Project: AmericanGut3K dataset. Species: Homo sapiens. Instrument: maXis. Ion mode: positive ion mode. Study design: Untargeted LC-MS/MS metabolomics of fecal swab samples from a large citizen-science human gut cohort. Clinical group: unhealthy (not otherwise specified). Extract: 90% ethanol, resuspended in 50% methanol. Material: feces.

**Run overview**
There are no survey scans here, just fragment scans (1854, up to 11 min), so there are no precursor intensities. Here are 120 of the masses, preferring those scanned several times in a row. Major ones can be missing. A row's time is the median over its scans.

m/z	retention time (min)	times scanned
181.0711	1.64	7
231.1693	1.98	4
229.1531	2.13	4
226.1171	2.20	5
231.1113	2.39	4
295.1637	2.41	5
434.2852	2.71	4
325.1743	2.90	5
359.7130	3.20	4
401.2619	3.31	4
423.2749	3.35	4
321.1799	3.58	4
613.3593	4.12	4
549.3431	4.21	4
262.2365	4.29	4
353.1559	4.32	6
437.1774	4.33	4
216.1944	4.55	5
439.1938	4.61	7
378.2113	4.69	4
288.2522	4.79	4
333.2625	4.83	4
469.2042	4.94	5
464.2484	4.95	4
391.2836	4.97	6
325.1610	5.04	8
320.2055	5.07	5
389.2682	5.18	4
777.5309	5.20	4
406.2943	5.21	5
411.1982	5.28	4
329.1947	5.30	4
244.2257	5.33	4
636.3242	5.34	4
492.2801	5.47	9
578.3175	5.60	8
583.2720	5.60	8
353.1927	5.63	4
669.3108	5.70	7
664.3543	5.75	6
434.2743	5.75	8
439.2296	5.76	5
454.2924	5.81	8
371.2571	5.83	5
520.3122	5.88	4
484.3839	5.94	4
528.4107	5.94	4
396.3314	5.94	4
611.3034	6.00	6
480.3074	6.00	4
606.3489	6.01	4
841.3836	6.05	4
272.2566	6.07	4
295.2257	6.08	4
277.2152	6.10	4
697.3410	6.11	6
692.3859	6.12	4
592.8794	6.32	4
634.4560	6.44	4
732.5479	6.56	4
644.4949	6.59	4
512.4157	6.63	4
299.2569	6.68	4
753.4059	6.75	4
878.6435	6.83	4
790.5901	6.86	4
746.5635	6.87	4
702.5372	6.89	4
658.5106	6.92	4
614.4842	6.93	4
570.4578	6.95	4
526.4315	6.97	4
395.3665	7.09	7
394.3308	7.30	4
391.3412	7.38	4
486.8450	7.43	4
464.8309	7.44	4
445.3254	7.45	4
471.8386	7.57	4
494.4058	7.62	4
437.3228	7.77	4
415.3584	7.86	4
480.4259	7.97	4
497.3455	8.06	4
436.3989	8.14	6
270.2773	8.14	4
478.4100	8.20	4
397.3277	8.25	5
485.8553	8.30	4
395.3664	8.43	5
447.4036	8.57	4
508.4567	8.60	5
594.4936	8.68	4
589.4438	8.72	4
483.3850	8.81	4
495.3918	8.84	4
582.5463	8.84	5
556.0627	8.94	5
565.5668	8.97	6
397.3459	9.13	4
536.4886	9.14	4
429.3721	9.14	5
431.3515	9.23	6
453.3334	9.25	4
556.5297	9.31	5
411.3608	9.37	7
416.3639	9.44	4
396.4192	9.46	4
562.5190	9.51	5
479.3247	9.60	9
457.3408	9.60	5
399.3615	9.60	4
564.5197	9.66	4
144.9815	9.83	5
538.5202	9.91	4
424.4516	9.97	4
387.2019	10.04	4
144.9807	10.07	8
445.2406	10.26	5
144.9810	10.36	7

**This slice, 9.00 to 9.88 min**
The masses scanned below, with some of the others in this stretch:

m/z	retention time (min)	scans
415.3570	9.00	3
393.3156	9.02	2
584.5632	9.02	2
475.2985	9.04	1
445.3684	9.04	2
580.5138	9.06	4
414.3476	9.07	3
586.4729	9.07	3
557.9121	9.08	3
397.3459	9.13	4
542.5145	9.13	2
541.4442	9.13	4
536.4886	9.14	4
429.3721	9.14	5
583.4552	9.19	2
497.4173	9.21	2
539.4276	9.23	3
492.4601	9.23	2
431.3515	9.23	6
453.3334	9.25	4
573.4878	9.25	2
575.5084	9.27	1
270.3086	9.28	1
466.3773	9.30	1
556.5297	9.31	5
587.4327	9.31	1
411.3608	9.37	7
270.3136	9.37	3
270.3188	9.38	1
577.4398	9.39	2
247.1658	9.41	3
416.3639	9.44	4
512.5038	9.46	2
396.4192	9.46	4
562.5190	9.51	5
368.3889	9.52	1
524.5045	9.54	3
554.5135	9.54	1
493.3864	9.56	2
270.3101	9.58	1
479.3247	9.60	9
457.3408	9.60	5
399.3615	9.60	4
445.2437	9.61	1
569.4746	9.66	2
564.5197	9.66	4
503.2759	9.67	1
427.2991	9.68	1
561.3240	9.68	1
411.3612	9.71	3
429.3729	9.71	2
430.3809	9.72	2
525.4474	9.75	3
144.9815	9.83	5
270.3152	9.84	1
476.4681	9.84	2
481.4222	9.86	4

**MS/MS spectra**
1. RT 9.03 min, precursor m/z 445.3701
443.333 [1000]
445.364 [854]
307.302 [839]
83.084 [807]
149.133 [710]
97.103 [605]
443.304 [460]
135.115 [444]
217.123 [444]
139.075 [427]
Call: Small ions: 135.115 C10H15+, 83.084 C6H11+.

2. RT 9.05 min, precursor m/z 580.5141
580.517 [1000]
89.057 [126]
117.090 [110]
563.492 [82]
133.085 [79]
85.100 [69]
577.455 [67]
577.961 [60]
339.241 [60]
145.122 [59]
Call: Small ions: 85.100 C6H13+.

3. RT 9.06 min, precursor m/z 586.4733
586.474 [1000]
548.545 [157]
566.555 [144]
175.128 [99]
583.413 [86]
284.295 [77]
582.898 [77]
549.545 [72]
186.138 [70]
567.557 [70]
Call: Unknown.

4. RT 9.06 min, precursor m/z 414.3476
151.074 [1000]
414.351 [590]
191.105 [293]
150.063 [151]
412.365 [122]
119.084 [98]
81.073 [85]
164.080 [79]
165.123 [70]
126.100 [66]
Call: Formula candidates: C24H49NO2P+ 0.09.

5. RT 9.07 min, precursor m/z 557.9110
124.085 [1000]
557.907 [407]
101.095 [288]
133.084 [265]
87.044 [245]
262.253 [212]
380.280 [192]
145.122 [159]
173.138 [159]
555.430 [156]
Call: Small ions: 173.138 C7H17N4O+, 145.122 C8H17O2+, 87.044 C4H7O2+.

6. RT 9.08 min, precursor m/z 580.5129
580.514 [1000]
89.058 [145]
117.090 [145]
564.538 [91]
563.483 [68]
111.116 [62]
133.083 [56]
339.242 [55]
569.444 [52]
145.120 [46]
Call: Small ions: 111.116 C8H15+.

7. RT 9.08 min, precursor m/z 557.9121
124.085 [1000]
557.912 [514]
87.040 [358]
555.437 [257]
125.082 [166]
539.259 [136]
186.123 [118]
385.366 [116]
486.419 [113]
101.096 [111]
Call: Small ions: 101.096 C6H13O+.

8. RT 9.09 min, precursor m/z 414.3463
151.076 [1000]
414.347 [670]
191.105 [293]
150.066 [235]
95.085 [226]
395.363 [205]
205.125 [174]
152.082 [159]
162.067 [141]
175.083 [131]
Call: Small ions: 95.085 C7H11+.

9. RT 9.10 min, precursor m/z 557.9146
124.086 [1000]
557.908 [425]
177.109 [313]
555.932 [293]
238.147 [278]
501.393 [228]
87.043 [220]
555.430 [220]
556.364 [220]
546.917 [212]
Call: Small ions: 87.043 C4H7O2+.

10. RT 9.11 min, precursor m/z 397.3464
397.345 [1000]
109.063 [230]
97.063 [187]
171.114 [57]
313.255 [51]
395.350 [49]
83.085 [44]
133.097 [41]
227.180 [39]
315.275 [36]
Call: The ion is C28H45O+. A better scan would help confirm this.

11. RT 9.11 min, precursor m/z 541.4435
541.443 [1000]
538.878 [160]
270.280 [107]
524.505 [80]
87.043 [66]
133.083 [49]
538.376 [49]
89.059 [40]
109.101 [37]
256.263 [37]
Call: Small ions: 109.101 C8H13+, 89.059 C4H9O2+, 87.043 C4H7O2+.

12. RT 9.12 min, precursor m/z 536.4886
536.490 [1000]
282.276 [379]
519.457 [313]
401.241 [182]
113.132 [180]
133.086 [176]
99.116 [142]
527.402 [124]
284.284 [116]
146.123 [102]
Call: Small ions: 133.086 C6H13O3+, 113.132 C8H17+, 99.116 C7H15+.

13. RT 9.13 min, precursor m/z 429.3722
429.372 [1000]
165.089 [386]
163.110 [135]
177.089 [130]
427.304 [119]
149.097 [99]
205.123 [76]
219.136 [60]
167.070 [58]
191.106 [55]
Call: Best ion formula, uncertain: C29H49O2+.
Assigned peaks:
  m/z 163.110 C11H15O+
  m/z 165.089 C10H13O2+
  m/z 177.089 C11H13O2+
  m/z 191.106 C12H15O2+
  m/z 219.136 C14H19O2+
  m/z 429.372 C29H49O2+ (precursor)

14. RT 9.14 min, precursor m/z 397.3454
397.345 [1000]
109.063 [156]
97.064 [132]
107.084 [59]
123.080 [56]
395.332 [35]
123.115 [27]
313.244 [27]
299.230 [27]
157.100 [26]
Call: Best ion formula, uncertain: C28H45O+. Likely class: Steroids and steroid derivatives.
Assigned peaks:
  m/z 97.064 C6H9O+
  m/z 107.084 C8H11+
  m/z 109.063 C7H9O+
  m/z 123.080 C8H11O+
  m/z 123.115 C9H15+
  m/z 157.100 C12H13+
  m/z 397.345 C28H45O+ (precursor)
Possible structures for C28H44O [M+H]+ (probability):
  C=CC(C)CCCC(C)C1CCC2C3CCC4=CC(=O)CCC4(C)C3CCC12C: 0.14
  CC(C)=C(C)CCC(C)C1CCC2C3CCC4=CC(=O)CCC4(C)C3CCC12C: 0.11
  CC(C)C(C)C=CC(C)C1CCC2C3CCC4=CC(=O)CCC4(C)C3CCC12C: 0.08
  C=C(C)C(C)CCC(C)C1CCC2C3CCC4=CC(=O)CCC4(C)C3CCC12C: 0.07
  not listed: 0.60

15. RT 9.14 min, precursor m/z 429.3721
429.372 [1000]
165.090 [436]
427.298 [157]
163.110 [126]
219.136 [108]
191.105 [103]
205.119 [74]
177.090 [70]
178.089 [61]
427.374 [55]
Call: Best ion formula, uncertain: C29H49O2+.
Assigned peaks:
  m/z 163.110 C11H15O+
  m/z 165.090 C10H13O2+
  m/z 177.090 C11H13O2+
  m/z 191.105 C12H15O2+
  m/z 219.136 C14H19O2+
  m/z 429.372 C29H49O2+ (precursor)

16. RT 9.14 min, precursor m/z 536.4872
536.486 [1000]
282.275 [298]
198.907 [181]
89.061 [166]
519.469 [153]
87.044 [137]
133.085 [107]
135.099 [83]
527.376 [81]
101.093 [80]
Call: Small ions: 87.044 C4H7O2+.

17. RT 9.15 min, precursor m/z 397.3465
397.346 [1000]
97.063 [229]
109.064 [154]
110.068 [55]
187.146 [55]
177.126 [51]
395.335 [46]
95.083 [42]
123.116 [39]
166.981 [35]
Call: Best ion formula, uncertain: C28H45O+. A better scan would help confirm this.
Assigned peaks:
  m/z 97.063 C6H9O+
  m/z 109.064 C7H9O+
  m/z 123.116 C9H15+
  m/z 177.126 C12H17O+
  m/z 187.146 C14H19+
  m/z 397.346 C28H45O+ (precursor)
Possible structures for C28H44O [M+H]+ (probability):
  CC(C)C(C)C=CC(C)C1CCC2C3CCC4=CC(=O)CCC4(C)C3CCC12C: 0.12
  C=C(C)C(C)CCC(C)C1CCC2C3CCC4=CC(=O)CCC4(C)C3CCC12C: 0.08
  Ergosta-4,24(28)-dien-3-one, C=C(CCC(C)C1CCC2C3CCC4=CC(=O)CCC4(C)C3CCC12C)C(C)C: 0.06
  C=CC(C)CCCC(C)C1CCC2C3CCC4=CC(=O)CCC4(C)C3CCC12C: 0.06
  CC(C)=C(C)CCC(C)C1CCC2C3CCC4=CC(=O)CCC4(C)C3CCC12C: 0.06
  not listed: 0.62

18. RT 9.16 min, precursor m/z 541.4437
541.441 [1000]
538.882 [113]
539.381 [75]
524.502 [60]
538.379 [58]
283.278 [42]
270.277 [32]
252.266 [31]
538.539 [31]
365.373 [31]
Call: Unknown.

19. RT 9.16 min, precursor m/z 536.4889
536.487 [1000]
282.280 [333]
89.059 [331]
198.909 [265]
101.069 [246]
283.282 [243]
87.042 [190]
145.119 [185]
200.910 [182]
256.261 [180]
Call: Small ions: 101.069 C4H9N2O+, 89.059 C4H9O2+.

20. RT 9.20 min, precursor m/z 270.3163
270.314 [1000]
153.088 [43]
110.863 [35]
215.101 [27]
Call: Best ion formula, uncertain: C18H40N+. A better scan would help confirm this.

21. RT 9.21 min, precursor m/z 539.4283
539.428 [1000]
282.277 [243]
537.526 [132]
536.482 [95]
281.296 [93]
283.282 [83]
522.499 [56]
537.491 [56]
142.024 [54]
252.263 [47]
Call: Best ion formula, uncertain: C30H60NaO6+. This ion alone may not settle the call.

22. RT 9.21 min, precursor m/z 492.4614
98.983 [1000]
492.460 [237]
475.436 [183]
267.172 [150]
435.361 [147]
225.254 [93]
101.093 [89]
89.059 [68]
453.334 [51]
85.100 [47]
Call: Precursor loses NH3 to 475.436. Small ions: 89.059 C4H9O2+.

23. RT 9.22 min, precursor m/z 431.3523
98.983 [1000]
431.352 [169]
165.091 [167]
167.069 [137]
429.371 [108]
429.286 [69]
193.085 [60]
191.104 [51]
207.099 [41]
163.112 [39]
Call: The ion is C28H47O3+. A better scan would help confirm this. Much of the strong signal is not assigned to this ion.

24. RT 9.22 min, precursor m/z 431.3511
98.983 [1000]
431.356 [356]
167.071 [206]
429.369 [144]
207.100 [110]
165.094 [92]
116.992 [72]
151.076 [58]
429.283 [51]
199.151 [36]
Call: Best ion formula, uncertain: C28H47O3+. A better scan would help confirm this. Much of the strong signal is not assigned to this ion.

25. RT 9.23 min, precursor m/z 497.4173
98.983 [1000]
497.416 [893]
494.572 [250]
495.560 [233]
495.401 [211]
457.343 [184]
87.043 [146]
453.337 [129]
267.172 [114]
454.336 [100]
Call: Best ion formula, uncertain: C30H57O5+. This ion alone may not settle the call. Much of the strong signal is not assigned to this ion.

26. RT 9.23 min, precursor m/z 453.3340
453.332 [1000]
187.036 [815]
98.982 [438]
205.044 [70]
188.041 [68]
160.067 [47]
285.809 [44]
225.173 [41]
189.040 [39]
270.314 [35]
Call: The ion is C30H45O3+. A better scan would help confirm this. Much of the strong signal is not assigned to this ion.

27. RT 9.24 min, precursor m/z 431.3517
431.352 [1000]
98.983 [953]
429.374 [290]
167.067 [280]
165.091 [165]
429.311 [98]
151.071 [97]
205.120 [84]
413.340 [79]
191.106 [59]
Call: The ion is C28H47O3+. A better scan would help confirm this. Much of the strong signal is not assigned to this ion.

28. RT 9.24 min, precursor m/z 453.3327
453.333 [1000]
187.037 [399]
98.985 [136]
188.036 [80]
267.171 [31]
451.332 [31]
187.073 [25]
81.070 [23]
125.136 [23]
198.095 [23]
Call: The ion is C30H45O3+. A better scan would help confirm this.
Assigned peaks:
  m/z 81.070 C6H9+
  m/z 187.037 C11H7O3+
  m/z 187.073 C12H11O2+
  m/z 267.171 C19H23O+ (C11H22O2 lost)
  m/z 453.333 C30H45O3+ (precursor)

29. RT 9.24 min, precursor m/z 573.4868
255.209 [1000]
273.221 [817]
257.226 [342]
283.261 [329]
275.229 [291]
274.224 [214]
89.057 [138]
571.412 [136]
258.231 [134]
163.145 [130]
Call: Best ion formula, uncertain: C37H65O4+.
Assigned peaks:
  m/z 255.209 C19H27+
  m/z 257.226 C19H29+
  m/z 273.221 C19H29O+
  m/z 283.261 C18H35O2+

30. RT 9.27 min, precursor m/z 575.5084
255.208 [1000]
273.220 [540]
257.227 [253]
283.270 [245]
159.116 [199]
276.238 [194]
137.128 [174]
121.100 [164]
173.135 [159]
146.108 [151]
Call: Small ions: 159.116 C12H15+, 121.100 C9H13+.

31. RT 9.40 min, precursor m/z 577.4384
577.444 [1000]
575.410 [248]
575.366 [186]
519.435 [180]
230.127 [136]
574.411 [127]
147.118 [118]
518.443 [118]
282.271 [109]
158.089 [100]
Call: Best ion formula, uncertain: C33H62NaO6+. This ion alone may not settle the call.

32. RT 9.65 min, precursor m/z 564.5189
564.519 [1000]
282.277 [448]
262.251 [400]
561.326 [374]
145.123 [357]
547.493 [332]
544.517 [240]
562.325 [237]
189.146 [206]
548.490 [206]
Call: Precursor loses NH3 to 547.493.

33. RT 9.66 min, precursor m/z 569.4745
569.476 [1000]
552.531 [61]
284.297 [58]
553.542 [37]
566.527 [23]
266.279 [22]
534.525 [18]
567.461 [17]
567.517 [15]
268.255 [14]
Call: No confident match or formula.

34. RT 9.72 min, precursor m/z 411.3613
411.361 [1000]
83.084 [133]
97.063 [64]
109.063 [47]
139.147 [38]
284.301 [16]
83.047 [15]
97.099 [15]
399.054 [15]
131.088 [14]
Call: Best ion formula, uncertain: C29H47O+. A better scan would help confirm this.

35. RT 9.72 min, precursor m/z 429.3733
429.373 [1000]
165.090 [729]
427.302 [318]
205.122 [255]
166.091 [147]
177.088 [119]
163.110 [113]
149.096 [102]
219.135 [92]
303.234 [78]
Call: The ion is C29H49O2+. A better scan would help confirm this.
Assigned peaks:
  m/z 149.096 C10H13O+
  m/z 163.110 C11H15O+
  m/z 165.090 C10H13O2+
  m/z 205.122 C13H17O2+
  m/z 219.135 C14H19O2+
  m/z 429.373 C29H49O2+ (precursor)

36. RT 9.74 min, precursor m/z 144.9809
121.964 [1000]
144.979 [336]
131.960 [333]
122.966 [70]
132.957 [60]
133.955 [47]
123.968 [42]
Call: Likely inorganic or metal-containing ion.

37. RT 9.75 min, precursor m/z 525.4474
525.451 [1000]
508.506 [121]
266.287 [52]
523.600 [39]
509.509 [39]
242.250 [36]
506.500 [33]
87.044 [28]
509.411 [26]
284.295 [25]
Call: Small ions: 87.044 C4H7O2+.

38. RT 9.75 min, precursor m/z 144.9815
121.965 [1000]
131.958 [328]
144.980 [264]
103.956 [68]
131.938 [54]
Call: Reads as chromium adduct ion (CrC2H7NO3+).

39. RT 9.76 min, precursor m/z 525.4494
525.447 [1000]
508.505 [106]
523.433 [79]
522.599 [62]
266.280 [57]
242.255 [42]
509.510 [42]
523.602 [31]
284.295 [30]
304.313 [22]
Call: Best ion formula, uncertain: C32H61O5+. This ion alone may not settle the call.

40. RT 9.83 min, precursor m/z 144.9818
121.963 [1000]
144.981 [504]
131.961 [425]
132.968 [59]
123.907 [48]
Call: Best ion formula, uncertain: C5H2N2NaS+. Much of the strong signal is not assigned to this ion.

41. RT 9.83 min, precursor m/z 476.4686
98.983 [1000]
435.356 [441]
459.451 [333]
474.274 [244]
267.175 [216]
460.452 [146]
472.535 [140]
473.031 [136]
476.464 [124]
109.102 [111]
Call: No annotation.

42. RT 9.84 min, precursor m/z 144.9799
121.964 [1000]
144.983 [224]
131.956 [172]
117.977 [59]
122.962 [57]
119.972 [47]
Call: Best ion formula, uncertain: C2H7ClO3P+. A better scan would help confirm this. Much of the strong signal is not assigned to this ion.

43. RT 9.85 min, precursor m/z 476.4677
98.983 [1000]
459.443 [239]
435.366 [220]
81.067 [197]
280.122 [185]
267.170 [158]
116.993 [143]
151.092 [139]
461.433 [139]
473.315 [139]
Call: Precursor loses NH3 to 459.443.

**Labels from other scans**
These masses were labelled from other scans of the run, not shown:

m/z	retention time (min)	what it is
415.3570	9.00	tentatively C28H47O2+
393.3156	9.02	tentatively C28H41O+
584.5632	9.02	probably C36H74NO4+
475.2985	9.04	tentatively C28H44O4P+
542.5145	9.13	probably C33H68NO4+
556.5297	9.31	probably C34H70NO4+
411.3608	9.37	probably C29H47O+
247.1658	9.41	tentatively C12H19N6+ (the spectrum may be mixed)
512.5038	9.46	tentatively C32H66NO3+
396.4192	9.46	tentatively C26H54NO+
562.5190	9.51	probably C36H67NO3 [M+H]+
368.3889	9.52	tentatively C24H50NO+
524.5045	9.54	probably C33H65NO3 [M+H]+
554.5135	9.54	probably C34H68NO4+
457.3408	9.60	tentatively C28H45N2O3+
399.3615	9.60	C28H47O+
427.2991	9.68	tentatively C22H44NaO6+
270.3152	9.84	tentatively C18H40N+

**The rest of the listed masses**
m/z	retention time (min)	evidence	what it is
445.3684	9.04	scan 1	unknown
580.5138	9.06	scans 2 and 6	unknown
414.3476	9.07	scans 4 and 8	unknown
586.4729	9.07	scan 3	unknown
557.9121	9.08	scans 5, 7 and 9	unknown
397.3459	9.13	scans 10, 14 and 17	probably C28H45O+
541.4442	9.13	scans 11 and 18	unknown
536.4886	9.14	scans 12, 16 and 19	unknown
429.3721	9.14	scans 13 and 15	tentatively C29H49O2+
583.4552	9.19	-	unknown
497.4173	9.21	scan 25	tentatively C30H57O5+ (the spectrum may be mixed)
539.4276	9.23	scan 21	tentatively C30H60NaO6+
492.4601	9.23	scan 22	unknown
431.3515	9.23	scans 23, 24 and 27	probably C28H47O3+ (the spectrum may be mixed)
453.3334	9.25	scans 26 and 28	probably C30H45O3+ (the spectrum may be mixed)
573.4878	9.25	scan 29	tentatively C37H65O4+
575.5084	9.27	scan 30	unknown
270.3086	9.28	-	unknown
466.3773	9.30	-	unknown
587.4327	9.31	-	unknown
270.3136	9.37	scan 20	tentatively C18H40N+
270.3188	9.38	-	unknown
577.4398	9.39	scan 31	tentatively C33H62NaO6+
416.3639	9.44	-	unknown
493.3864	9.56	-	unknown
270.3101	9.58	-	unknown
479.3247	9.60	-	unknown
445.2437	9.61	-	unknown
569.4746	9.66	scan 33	unknown
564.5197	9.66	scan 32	unknown
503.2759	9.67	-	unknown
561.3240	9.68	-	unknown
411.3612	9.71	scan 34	tentatively C29H47O+
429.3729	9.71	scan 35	probably C29H49O2+
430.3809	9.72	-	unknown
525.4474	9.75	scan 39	tentatively C32H61O5+
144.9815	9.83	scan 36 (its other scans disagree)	probably an inorganic or metal-containing ion
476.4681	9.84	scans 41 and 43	unknown
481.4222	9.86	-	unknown